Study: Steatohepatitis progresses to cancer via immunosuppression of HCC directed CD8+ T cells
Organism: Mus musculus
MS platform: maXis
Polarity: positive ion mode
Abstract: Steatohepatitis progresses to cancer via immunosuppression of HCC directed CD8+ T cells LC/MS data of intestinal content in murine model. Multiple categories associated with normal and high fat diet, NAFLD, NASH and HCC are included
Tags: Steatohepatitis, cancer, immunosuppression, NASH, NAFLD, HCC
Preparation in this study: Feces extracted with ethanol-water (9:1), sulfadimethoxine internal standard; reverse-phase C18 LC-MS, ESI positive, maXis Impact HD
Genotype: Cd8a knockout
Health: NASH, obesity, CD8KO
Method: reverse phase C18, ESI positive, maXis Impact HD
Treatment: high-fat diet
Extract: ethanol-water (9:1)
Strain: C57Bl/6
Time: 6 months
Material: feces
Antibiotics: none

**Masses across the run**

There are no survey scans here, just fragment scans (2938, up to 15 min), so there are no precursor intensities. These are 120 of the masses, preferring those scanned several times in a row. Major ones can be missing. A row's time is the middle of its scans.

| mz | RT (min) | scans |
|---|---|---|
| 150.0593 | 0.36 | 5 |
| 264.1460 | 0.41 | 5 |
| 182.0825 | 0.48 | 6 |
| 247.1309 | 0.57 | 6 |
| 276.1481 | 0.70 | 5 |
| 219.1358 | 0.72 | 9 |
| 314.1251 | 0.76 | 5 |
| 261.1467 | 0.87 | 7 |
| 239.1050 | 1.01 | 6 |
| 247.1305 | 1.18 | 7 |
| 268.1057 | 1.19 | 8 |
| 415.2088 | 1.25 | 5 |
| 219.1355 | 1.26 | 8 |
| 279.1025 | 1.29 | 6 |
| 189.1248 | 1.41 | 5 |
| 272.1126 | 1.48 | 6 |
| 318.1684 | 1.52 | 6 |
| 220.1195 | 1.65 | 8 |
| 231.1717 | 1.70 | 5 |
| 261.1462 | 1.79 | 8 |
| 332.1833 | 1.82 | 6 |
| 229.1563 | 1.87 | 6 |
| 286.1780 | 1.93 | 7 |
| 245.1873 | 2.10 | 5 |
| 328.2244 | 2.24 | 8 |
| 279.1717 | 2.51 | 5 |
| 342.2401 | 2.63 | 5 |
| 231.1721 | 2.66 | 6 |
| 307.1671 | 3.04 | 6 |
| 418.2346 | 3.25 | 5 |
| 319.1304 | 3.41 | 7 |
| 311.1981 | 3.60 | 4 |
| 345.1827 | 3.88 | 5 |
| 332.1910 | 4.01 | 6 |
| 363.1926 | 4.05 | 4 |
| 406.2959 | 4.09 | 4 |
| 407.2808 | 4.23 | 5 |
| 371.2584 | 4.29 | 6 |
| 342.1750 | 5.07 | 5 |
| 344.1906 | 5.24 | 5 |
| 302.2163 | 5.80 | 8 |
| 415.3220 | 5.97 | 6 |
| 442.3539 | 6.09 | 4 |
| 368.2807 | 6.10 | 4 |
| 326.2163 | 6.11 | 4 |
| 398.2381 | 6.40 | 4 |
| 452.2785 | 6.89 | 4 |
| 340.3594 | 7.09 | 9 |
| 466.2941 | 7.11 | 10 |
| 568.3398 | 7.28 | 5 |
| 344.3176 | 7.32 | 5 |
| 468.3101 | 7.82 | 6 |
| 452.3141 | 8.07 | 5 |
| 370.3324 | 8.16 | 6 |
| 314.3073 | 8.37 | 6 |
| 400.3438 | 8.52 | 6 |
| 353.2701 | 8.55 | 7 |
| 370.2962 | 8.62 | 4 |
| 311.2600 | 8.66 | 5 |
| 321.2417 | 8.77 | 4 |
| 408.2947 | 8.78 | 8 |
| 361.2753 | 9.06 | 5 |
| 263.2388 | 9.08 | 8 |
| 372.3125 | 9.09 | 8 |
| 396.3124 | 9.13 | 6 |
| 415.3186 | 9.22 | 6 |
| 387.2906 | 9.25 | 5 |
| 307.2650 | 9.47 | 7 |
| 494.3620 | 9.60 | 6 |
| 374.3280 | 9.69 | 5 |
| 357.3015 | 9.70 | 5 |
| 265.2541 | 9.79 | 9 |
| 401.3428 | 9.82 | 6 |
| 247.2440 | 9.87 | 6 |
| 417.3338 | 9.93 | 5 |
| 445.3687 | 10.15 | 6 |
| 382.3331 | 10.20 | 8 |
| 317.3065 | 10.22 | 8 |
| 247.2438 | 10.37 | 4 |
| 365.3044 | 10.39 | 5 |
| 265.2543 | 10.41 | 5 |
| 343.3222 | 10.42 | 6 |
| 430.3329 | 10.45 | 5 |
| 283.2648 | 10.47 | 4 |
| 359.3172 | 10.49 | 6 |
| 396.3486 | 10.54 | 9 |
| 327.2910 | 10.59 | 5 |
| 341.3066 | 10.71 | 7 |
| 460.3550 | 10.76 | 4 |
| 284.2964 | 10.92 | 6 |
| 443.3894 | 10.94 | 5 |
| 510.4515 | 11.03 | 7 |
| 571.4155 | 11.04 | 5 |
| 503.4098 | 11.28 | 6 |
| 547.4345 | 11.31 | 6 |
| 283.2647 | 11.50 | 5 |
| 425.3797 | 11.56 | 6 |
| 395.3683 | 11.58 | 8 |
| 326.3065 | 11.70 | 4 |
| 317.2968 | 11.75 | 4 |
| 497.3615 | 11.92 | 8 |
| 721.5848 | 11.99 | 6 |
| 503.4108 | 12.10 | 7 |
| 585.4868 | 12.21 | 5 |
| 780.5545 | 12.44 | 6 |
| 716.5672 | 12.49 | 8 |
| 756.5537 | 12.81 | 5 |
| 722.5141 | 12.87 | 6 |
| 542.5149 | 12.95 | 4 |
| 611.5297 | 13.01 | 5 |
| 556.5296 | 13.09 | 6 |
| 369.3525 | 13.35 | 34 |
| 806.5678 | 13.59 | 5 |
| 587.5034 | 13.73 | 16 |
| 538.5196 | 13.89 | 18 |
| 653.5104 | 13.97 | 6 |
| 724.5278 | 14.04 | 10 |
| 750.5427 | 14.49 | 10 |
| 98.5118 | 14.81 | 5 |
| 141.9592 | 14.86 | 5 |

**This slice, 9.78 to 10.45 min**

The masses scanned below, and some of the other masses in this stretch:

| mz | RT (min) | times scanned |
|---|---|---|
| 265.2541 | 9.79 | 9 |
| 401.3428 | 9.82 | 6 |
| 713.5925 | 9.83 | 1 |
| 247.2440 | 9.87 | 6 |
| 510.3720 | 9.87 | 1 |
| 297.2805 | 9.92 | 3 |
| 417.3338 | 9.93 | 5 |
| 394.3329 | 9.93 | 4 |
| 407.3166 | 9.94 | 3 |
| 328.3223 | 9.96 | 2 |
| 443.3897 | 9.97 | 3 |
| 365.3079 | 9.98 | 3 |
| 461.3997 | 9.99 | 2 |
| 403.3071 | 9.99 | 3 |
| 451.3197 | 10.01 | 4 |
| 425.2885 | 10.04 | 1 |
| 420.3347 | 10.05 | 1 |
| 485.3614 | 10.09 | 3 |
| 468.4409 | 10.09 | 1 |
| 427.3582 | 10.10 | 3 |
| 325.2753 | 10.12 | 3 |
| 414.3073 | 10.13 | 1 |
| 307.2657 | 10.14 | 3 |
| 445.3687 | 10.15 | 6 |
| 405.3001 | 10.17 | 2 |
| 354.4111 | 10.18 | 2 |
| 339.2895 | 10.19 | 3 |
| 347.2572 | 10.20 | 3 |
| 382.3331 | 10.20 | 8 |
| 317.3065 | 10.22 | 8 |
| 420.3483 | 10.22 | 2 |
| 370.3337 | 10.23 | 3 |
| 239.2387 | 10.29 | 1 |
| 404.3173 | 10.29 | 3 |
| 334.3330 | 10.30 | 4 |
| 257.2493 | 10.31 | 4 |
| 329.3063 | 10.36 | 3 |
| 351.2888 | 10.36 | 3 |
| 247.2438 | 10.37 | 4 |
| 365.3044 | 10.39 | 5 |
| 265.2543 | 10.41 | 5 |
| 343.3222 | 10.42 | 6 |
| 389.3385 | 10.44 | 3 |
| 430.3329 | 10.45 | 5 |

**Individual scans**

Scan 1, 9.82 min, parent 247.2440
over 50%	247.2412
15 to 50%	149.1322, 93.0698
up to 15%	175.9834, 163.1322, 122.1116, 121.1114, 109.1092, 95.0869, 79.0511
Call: Composition C18H31+; not identified further. A better scan would help confirm this.

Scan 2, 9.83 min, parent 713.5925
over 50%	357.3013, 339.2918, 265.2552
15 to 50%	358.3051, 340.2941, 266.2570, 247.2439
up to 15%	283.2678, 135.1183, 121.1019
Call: Composition C42H81O8+; not identified further.
Peak assignments:
m/z 121.1019 C9H13+
m/z 135.1183 C10H15+
m/z 247.2439 C18H31+
m/z 265.2552 C18H33O+
m/z 339.2918 C21H39O3+
m/z 357.3013 C21H41O4+

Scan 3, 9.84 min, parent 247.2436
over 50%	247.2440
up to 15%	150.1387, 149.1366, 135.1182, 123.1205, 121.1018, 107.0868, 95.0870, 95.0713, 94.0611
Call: Ion formula probably C18H31+.

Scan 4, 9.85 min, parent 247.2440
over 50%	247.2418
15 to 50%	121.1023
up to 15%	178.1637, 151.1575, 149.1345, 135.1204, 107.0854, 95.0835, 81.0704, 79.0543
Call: Ion formula probably C18H31+. May be an in-source fragment.
Peak assignments:
m/z 79.0543 C6H7+ loss of C12H24
m/z 81.0704 C6H9+ loss of C12H22
m/z 107.0854 C8H11+ loss of C10H20
m/z 121.1023 C9H13+ loss of C9H18
m/z 247.2418 C18H31+ precursor

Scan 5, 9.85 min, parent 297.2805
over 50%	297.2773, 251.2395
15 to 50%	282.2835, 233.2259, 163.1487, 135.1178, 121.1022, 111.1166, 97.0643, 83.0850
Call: Composition C19H37O2+; not identified further.

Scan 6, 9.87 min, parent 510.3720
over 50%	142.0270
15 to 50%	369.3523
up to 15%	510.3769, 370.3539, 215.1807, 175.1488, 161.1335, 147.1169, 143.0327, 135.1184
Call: Level 3: C29H52NO4P | [M+H]+ | CC(C)CCCC(C)C1CCC2C3CC=C4CC(OP(=O)(O)OCCN)CCC4(C)C3CCC12C or isomer.
Peak assignments:
m/z 142.0270 C2H9NO4P+
m/z 147.1169 C11H15+
m/z 161.1335 C12H17+
m/z 175.1488 C13H19+
m/z 215.1807 C16H23+
m/z 369.3523 C27H45+ loss of C2H8NO4P
m/z 510.3769 C29H53NO4P+ precursor

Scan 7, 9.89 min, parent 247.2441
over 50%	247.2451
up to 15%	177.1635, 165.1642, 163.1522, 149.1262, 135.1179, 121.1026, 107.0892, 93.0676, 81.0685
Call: Fragments with one fitting formula: 165.1642 C12H21+, 135.1179 C10H15+, 121.1026 C9H13+.

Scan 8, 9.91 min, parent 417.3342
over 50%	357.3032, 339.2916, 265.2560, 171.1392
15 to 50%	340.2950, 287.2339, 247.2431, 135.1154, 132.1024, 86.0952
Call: Fragments with one fitting formula: 171.1392 C10H19O2+.

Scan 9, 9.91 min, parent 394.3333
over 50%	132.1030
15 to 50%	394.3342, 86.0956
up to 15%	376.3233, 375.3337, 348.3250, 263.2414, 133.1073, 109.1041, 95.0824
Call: A weak lead: FA 18:2 amide of leucine, C24H43NO3, [M+H]+. A better scan would help confirm this.
Peak assignments:
m/z 86.0956 C5H12N+
m/z 132.1030 C6H14NO2+
m/z 348.3250 C23H42NO+ loss of CH2O2
m/z 376.3233 C24H42NO2+ loss of H2O
m/z 394.3342 C24H44NO3+ precursor

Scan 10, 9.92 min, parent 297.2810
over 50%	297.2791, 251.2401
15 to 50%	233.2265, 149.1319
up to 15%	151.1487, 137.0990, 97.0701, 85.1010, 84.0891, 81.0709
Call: Ion formula probably C19H37O2+.

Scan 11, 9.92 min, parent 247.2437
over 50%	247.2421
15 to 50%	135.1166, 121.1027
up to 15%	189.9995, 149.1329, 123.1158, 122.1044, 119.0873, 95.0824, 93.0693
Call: Composition C18H31+; not identified further. A better scan would help confirm this.

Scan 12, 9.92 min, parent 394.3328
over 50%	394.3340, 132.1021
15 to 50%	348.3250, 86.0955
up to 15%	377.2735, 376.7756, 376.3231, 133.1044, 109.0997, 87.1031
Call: A weak lead: FA 18:2 amide of leucine, C24H43NO3, [M+H]+. A better scan would help confirm this.
Peak assignments:
m/z 86.0955 C5H12N+
m/z 132.1021 C6H14NO2+
m/z 348.3250 C23H42NO+ loss of CH2O2
m/z 376.3231 C24H42NO2+ loss of H2O
m/z 394.3340 C24H44NO3+ precursor

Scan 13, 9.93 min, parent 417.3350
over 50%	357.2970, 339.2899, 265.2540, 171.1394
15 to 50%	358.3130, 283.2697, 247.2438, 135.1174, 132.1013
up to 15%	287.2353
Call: Fragments with one fitting formula: 171.1394 C10H19O2+, 135.1174 C10H15+.

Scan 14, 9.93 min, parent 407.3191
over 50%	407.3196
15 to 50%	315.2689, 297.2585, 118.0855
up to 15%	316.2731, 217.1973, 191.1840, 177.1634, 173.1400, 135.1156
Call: A weak lead: MG 22:4, C25H42O4, [M+H]+.

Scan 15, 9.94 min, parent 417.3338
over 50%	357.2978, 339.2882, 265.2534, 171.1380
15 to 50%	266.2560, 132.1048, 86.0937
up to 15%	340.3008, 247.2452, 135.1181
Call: Precursor loses C6H6 to 339.2882. Fragments with one fitting formula: 135.1181 C10H15+. Formula candidates: C22H45N2O5+ 0.11.

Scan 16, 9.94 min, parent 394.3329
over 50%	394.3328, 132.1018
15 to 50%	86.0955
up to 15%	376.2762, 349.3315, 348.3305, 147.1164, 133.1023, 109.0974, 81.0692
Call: A weak lead: FA 18:2 amide of leucine, C24H43NO3, [M+H]+.
Peak assignments:
m/z 81.0692 C6H9+
m/z 86.0955 C5H12N+
m/z 132.1018 C6H14NO2+
m/z 147.1164 C11H15+
m/z 394.3328 C24H44NO3+ precursor

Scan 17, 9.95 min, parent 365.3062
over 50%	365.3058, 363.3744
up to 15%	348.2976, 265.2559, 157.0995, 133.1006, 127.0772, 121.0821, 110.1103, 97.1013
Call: Composition C23H41O3+; not identified further. A better scan would help confirm this.

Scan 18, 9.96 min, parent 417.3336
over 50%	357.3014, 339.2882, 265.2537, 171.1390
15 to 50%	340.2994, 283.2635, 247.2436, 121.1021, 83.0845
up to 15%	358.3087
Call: Precursor loses C6H6 to 339.2882. Fragments with one fitting formula: 171.1390 C10H19O2+, 121.1021 C9H13+, 83.0845 C6H11+. Formula candidates: C22H45N2O5+ 0.30.

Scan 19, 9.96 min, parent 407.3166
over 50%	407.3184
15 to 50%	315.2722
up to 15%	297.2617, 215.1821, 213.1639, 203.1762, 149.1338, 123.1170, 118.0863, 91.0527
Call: Ion formula probably C25H43O4+.

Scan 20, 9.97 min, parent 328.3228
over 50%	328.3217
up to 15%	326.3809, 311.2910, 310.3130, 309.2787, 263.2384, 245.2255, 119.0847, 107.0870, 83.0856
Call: Ion formula probably C20H42NO2+.

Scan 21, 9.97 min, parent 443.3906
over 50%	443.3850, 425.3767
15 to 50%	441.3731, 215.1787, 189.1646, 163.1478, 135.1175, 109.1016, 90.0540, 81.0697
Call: Fragments with one fitting formula: 135.1175 C10H15+, 109.1016 C8H13+, 90.0540 C3H8NO2+, 81.0697 C6H9+.

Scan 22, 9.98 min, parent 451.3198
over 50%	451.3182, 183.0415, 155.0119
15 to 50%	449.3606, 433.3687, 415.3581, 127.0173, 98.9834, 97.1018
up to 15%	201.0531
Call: Likely formula C23H47O6P ([M+H]+, ion C23H48O6P+).
Peak assignments:
m/z 97.1018 C7H13+
m/z 98.9834 H4O4P+
m/z 155.0119 C3H8O5P+
m/z 183.0415 C5H12O5P+
m/z 201.0531 C5H14O6P+
m/z 451.3182 C23H48O6P+ precursor
Candidates for C23H47O6P [M+H]+, with the chance of each:
CCCCCCCCC=CCCCCCCCCOCC(O)COP(=O)(O)OCC (in silico), p=0.15
other, p=0.85

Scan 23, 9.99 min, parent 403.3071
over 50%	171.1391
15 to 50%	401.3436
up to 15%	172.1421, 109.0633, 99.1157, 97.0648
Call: Tentatively Triethylene glycol bis(2-ethylhexanoate), CCCCC(CC)C(=O)OCCOCCOCCOC(=O)C(CC)CCCC (C22H42O6, [M+H]+).
Peak assignments:
m/z 97.0648 C6H9O+
m/z 171.1391 C10H19O2+
Candidates for C22H42O6 [M+H]+, with the chance of each:
Triethylene glycol bis(2-ethylhexanoate), CCCCC(CC)C(=O)OCCOCCOCCOC(=O)C(CC)CCCC, p=0.65
other, p=0.35

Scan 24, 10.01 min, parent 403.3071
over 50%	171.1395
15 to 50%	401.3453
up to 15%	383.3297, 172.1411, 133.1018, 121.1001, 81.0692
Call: Likely formula C22H42O6 ([M+H]+, ion C22H43O6+). A better scan would help confirm this.
Peak assignments:
m/z 171.1395 C10H19O2+

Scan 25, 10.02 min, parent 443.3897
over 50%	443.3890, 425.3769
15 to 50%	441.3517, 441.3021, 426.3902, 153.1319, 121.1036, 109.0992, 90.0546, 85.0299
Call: Precursor loses H2O to 425.3769. Fragments with one fitting formula: 90.0546 C3H8NO2+.

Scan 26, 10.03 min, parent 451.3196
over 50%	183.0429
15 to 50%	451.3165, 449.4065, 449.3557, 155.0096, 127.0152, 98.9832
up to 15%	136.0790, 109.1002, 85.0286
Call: A weak lead: LPA O-20:1, C23H47O6P, [M+H]+.
Peak assignments:
m/z 85.0286 C4H5O2+
m/z 98.9832 H4O4P+
m/z 127.0152 C2H8O4P+
m/z 155.0096 C3H8O5P+
m/z 183.0429 C5H12O5P+
m/z 451.3165 C23H48O6P+ precursor

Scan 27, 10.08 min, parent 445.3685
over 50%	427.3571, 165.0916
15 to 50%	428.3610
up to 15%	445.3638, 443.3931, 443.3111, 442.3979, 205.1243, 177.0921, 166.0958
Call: Likely formula C29H48O3 ([M+H]+, ion C29H49O3+). Likely class: Prenol lipids.
Peak assignments:
m/z 165.0916 C10H13O2+
m/z 177.0921 C11H13O2+
m/z 205.1243 C13H17O2+
m/z 427.3571 C29H47O2+ loss of H2O
m/z 445.3638 C29H49O3+ precursor
Candidates for C29H48O3 [M+H]+, with the chance of each:
Cc1c(C)c2c(c(C)c1O)CC(=O)C(C)(CCCC(C)CCCC(C)CCCC(C)C)O2, p=0.04
Cc1c(C)c2c(c(C)c1O)CCC(C)(CCCC(C)CCCC(C)CCCC(C)C=O)O2 (in silico), p=0.03
Cc1c(C)c2c(c(C)c1O)CCC(C)(CCCC(C)CCCC(C)CCCC1(C)CO1)O2 (in silico), p=0.03
other, p=0.90

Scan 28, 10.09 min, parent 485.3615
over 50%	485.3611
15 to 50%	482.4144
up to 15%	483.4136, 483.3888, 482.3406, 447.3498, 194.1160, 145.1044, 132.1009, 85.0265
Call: Ion formula probably C31H49O4+. A better scan would help confirm this.

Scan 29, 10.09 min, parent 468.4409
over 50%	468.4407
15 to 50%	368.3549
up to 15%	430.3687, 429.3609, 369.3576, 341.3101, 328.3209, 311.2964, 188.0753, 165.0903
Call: Ion formula probably C29H58NO3+.
Peak assignments:
m/z 165.0903 C10H13O2+
m/z 311.2964 C20H39O2+ loss of C9H19NO
m/z 328.3209 C20H42NO2+ loss of C9H16O
m/z 368.3549 C23H46NO2+ loss of C6H12O
m/z 468.4407 C29H58NO3+ precursor
Candidates for C29H57NO3 [M+H]+, with the chance of each:
CCCCCCCCCCCCCCCCCC(=O)OCCN1C(C)(C)CC(O)CC1(C)C, p=0.14
other, p=0.86

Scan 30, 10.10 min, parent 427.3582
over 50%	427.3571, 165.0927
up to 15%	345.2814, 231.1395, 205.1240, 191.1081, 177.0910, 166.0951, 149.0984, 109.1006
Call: Composition C29H47O2+; not identified further. A better scan would help confirm this. Some main peaks are unassigned, so the spectrum may be mixed.

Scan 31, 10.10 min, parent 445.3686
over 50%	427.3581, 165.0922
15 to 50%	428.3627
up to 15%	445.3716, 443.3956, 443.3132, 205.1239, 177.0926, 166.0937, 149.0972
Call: Composition C29H49O3+; not identified further. Likely class: Prenol lipids.
Peak assignments:
m/z 149.0972 C10H13O+
m/z 165.0922 C10H13O2+
m/z 177.0926 C11H13O2+
m/z 205.1239 C13H17O2+
m/z 427.3581 C29H47O2+ loss of H2O
m/z 445.3716 C29H49O3+ precursor

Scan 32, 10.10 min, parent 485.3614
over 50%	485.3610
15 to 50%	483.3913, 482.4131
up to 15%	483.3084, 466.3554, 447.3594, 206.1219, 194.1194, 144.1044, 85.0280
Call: Ion formula probably C31H49O4+. A better scan would help confirm this.

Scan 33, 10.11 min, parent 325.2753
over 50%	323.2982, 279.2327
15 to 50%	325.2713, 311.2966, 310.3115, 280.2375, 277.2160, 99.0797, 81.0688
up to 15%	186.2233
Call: Likely formula C20H36O3 ([M+H]+, ion C20H37O3+).

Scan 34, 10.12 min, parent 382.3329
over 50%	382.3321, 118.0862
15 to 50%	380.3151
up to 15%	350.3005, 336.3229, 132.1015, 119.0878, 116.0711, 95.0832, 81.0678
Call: Tentative: FA 18:1 amide of valine (C23H43NO3, [M+H]+). Double-bond position and branching are not determined.
Peak assignments:
m/z 116.0711 C5H10NO2+
m/z 118.0862 C5H12NO2+
m/z 382.3321 C23H44NO3+ precursor

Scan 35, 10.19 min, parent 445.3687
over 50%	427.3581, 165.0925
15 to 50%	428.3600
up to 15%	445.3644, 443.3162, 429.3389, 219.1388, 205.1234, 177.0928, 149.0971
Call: Composition C29H49O3+; not identified further. Likely class: Prenol lipids.
Peak assignments:
m/z 149.0971 C10H13O+
m/z 165.0925 C10H13O2+
m/z 205.1234 C13H17O2+
m/z 219.1388 C14H19O2+
m/z 427.3581 C29H47O2+ loss of H2O
m/z 429.3389 C28H45O3+ loss of CH4
m/z 445.3644 C29H49O3+ precursor

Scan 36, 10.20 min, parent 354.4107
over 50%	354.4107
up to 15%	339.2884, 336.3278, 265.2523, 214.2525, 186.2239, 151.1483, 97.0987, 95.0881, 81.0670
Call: Ion formula probably C24H52N+.

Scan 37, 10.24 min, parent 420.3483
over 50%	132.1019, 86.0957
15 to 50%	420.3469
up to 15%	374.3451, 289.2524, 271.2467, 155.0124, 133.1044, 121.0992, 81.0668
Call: Likely formula C26H45NO3 ([M+H]+, ion C26H46NO3+). Likely class: Carboxylic acids and derivatives.
Peak assignments:
m/z 86.0957 C5H12N+
m/z 132.1019 C6H14NO2+
m/z 289.2524 C20H33O+ loss of C6H13NO2
m/z 374.3451 C25H44NO+ loss of CH2O2
m/z 420.3469 C26H46NO3+ precursor

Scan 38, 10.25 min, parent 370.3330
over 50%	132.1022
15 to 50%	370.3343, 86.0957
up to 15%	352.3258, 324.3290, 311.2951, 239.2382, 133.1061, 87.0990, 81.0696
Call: Likely formula C22H43NO3 ([M+H]+, ion C22H44NO3+). Likely class: Carboxylic acids and derivatives.
Peak assignments:
m/z 86.0957 C5H12N+
m/z 132.1022 C6H14NO2+
m/z 311.2951 C20H39O2+ loss of C2H5NO
m/z 324.3290 C21H42NO+ loss of CH2O2
m/z 370.3343 C22H44NO3+ precursor

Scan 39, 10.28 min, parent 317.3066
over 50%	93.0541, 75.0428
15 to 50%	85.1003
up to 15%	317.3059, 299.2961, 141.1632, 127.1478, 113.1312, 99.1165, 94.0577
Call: Lipid MG O-16:0 (C19H40O3, [M+H]+); chains and positions are not fixed.
Peak assignments:
m/z 85.1003 C6H13+
m/z 93.0541 C3H9O3+
m/z 99.1165 C7H15+
m/z 127.1478 C9H19+ loss of C10H22O3
m/z 317.3059 C19H41O3+ precursor

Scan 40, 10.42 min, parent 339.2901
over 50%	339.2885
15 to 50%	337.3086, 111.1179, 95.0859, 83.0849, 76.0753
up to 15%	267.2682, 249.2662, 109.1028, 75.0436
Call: Elutes with scan 39, and the two masses fit one molecule, C19H40O3, as [M+H]+ there and [M+Na]+ here. Going by this scan only: Ion formula probably C21H39O3+.

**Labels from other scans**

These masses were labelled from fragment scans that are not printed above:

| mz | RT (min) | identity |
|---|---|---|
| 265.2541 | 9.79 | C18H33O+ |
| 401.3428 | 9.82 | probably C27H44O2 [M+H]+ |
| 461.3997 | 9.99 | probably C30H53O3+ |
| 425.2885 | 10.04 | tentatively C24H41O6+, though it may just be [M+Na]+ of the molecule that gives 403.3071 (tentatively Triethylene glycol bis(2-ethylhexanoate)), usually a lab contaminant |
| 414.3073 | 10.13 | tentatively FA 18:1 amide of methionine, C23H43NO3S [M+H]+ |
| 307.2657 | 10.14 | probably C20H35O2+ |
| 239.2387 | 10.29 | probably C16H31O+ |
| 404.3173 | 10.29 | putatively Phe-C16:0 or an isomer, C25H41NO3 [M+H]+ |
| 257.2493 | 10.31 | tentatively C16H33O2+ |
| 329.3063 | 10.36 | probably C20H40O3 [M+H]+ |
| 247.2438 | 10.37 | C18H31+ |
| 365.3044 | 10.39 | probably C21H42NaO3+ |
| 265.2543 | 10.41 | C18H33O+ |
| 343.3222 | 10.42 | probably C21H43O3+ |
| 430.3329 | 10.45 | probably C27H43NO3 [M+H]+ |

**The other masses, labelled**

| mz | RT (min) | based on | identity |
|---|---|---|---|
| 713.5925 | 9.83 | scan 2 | C42H81O8+ |
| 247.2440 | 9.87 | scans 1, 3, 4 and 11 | probably C18H31+ |
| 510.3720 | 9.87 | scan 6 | tentatively CC(C)CCCC(C)C1CCC2C3CC=C4CC(OP(=O)(O)OCCN)CCC4(C)C3CCC12C or an isomer, C29H52NO4P [M+H]+ |
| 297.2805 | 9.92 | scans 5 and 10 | probably C19H37O2+ |
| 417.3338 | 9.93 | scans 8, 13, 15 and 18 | not assigned |
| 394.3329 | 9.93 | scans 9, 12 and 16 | tentatively FA 18:2 amide of leucine, C24H43NO3 [M+H]+ |
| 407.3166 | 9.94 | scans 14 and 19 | tentatively MG 22:4, C25H42O4 [M+H]+ |
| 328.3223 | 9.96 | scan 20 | tentatively C20H42NO2+ |
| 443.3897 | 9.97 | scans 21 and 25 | not assigned |
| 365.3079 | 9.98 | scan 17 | probably C23H41O3+ |
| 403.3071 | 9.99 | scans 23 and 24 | tentatively Triethylene glycol bis(2-ethylhexanoate), C22H42O6 [M+H]+, usually a lab contaminant |
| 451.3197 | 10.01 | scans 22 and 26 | tentatively LPA O-20:1, C23H47O6P [M+H]+ |
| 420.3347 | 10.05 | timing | probably [M+NH4]+ of the molecule that gives 403.3071 (tentatively Triethylene glycol bis(2-ethylhexanoate)), usually a lab contaminant |
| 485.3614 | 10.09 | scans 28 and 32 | tentatively C31H49O4+ |
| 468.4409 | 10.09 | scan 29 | tentatively C29H58NO3+ |
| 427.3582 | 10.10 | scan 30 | probably C29H47O2+ (the spectrum may be mixed) |
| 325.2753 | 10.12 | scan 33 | probably C20H36O3 [M+H]+ |
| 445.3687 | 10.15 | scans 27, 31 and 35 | probably C29H48O3 [M+H]+ |
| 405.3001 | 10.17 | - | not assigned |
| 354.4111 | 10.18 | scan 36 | tentatively C24H52N+ |
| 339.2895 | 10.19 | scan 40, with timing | tentatively C21H39O3+, though it may just be [M+Na]+ of the molecule that gives 317.3065 (MG O-16:0) |
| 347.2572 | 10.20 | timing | probably [M+Na]+ of the molecule that gives 325.2753 (C20H36O3) |
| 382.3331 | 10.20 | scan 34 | tentatively FA 18:1 amide of valine or an isomer, C23H43NO3 [M+H]+ |
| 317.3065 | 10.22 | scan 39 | MG O-16:0, C19H40O3 [M+H]+ |
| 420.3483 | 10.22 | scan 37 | probably C26H45NO3 [M+H]+ |
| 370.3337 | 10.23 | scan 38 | probably C22H43NO3 [M+H]+ |
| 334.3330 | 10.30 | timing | probably [M+NH4]+ of the molecule that gives 317.3065 (MG O-16:0) |
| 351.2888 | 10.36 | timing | probably [M+Na]+ of the molecule that gives 329.3063 (C20H40O3) |
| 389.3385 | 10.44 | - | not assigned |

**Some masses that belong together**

- At 9.99 min, 2 masses probably come from one molecule, tentatively Triethylene glycol bis(2-ethylhexanoate) (C22H42O6), usually a lab contaminant: 403.3071 [M+H]+ and 420.3347 [M+NH4]+.
- At 10.12 min, 2 masses probably come from one molecule, C20H36O3: 325.2753 [M+H]+ and 347.2572 [M+Na]+.
- At 10.22 min, 2 masses probably come from one molecule, MG O-16:0 (C19H40O3): 317.3065 [M+H]+ and 334.3330 [M+NH4]+.
- At 10.36 min, 2 masses probably come from one molecule, C20H40O3: 329.3063 [M+H]+ and 351.2888 [M+Na]+.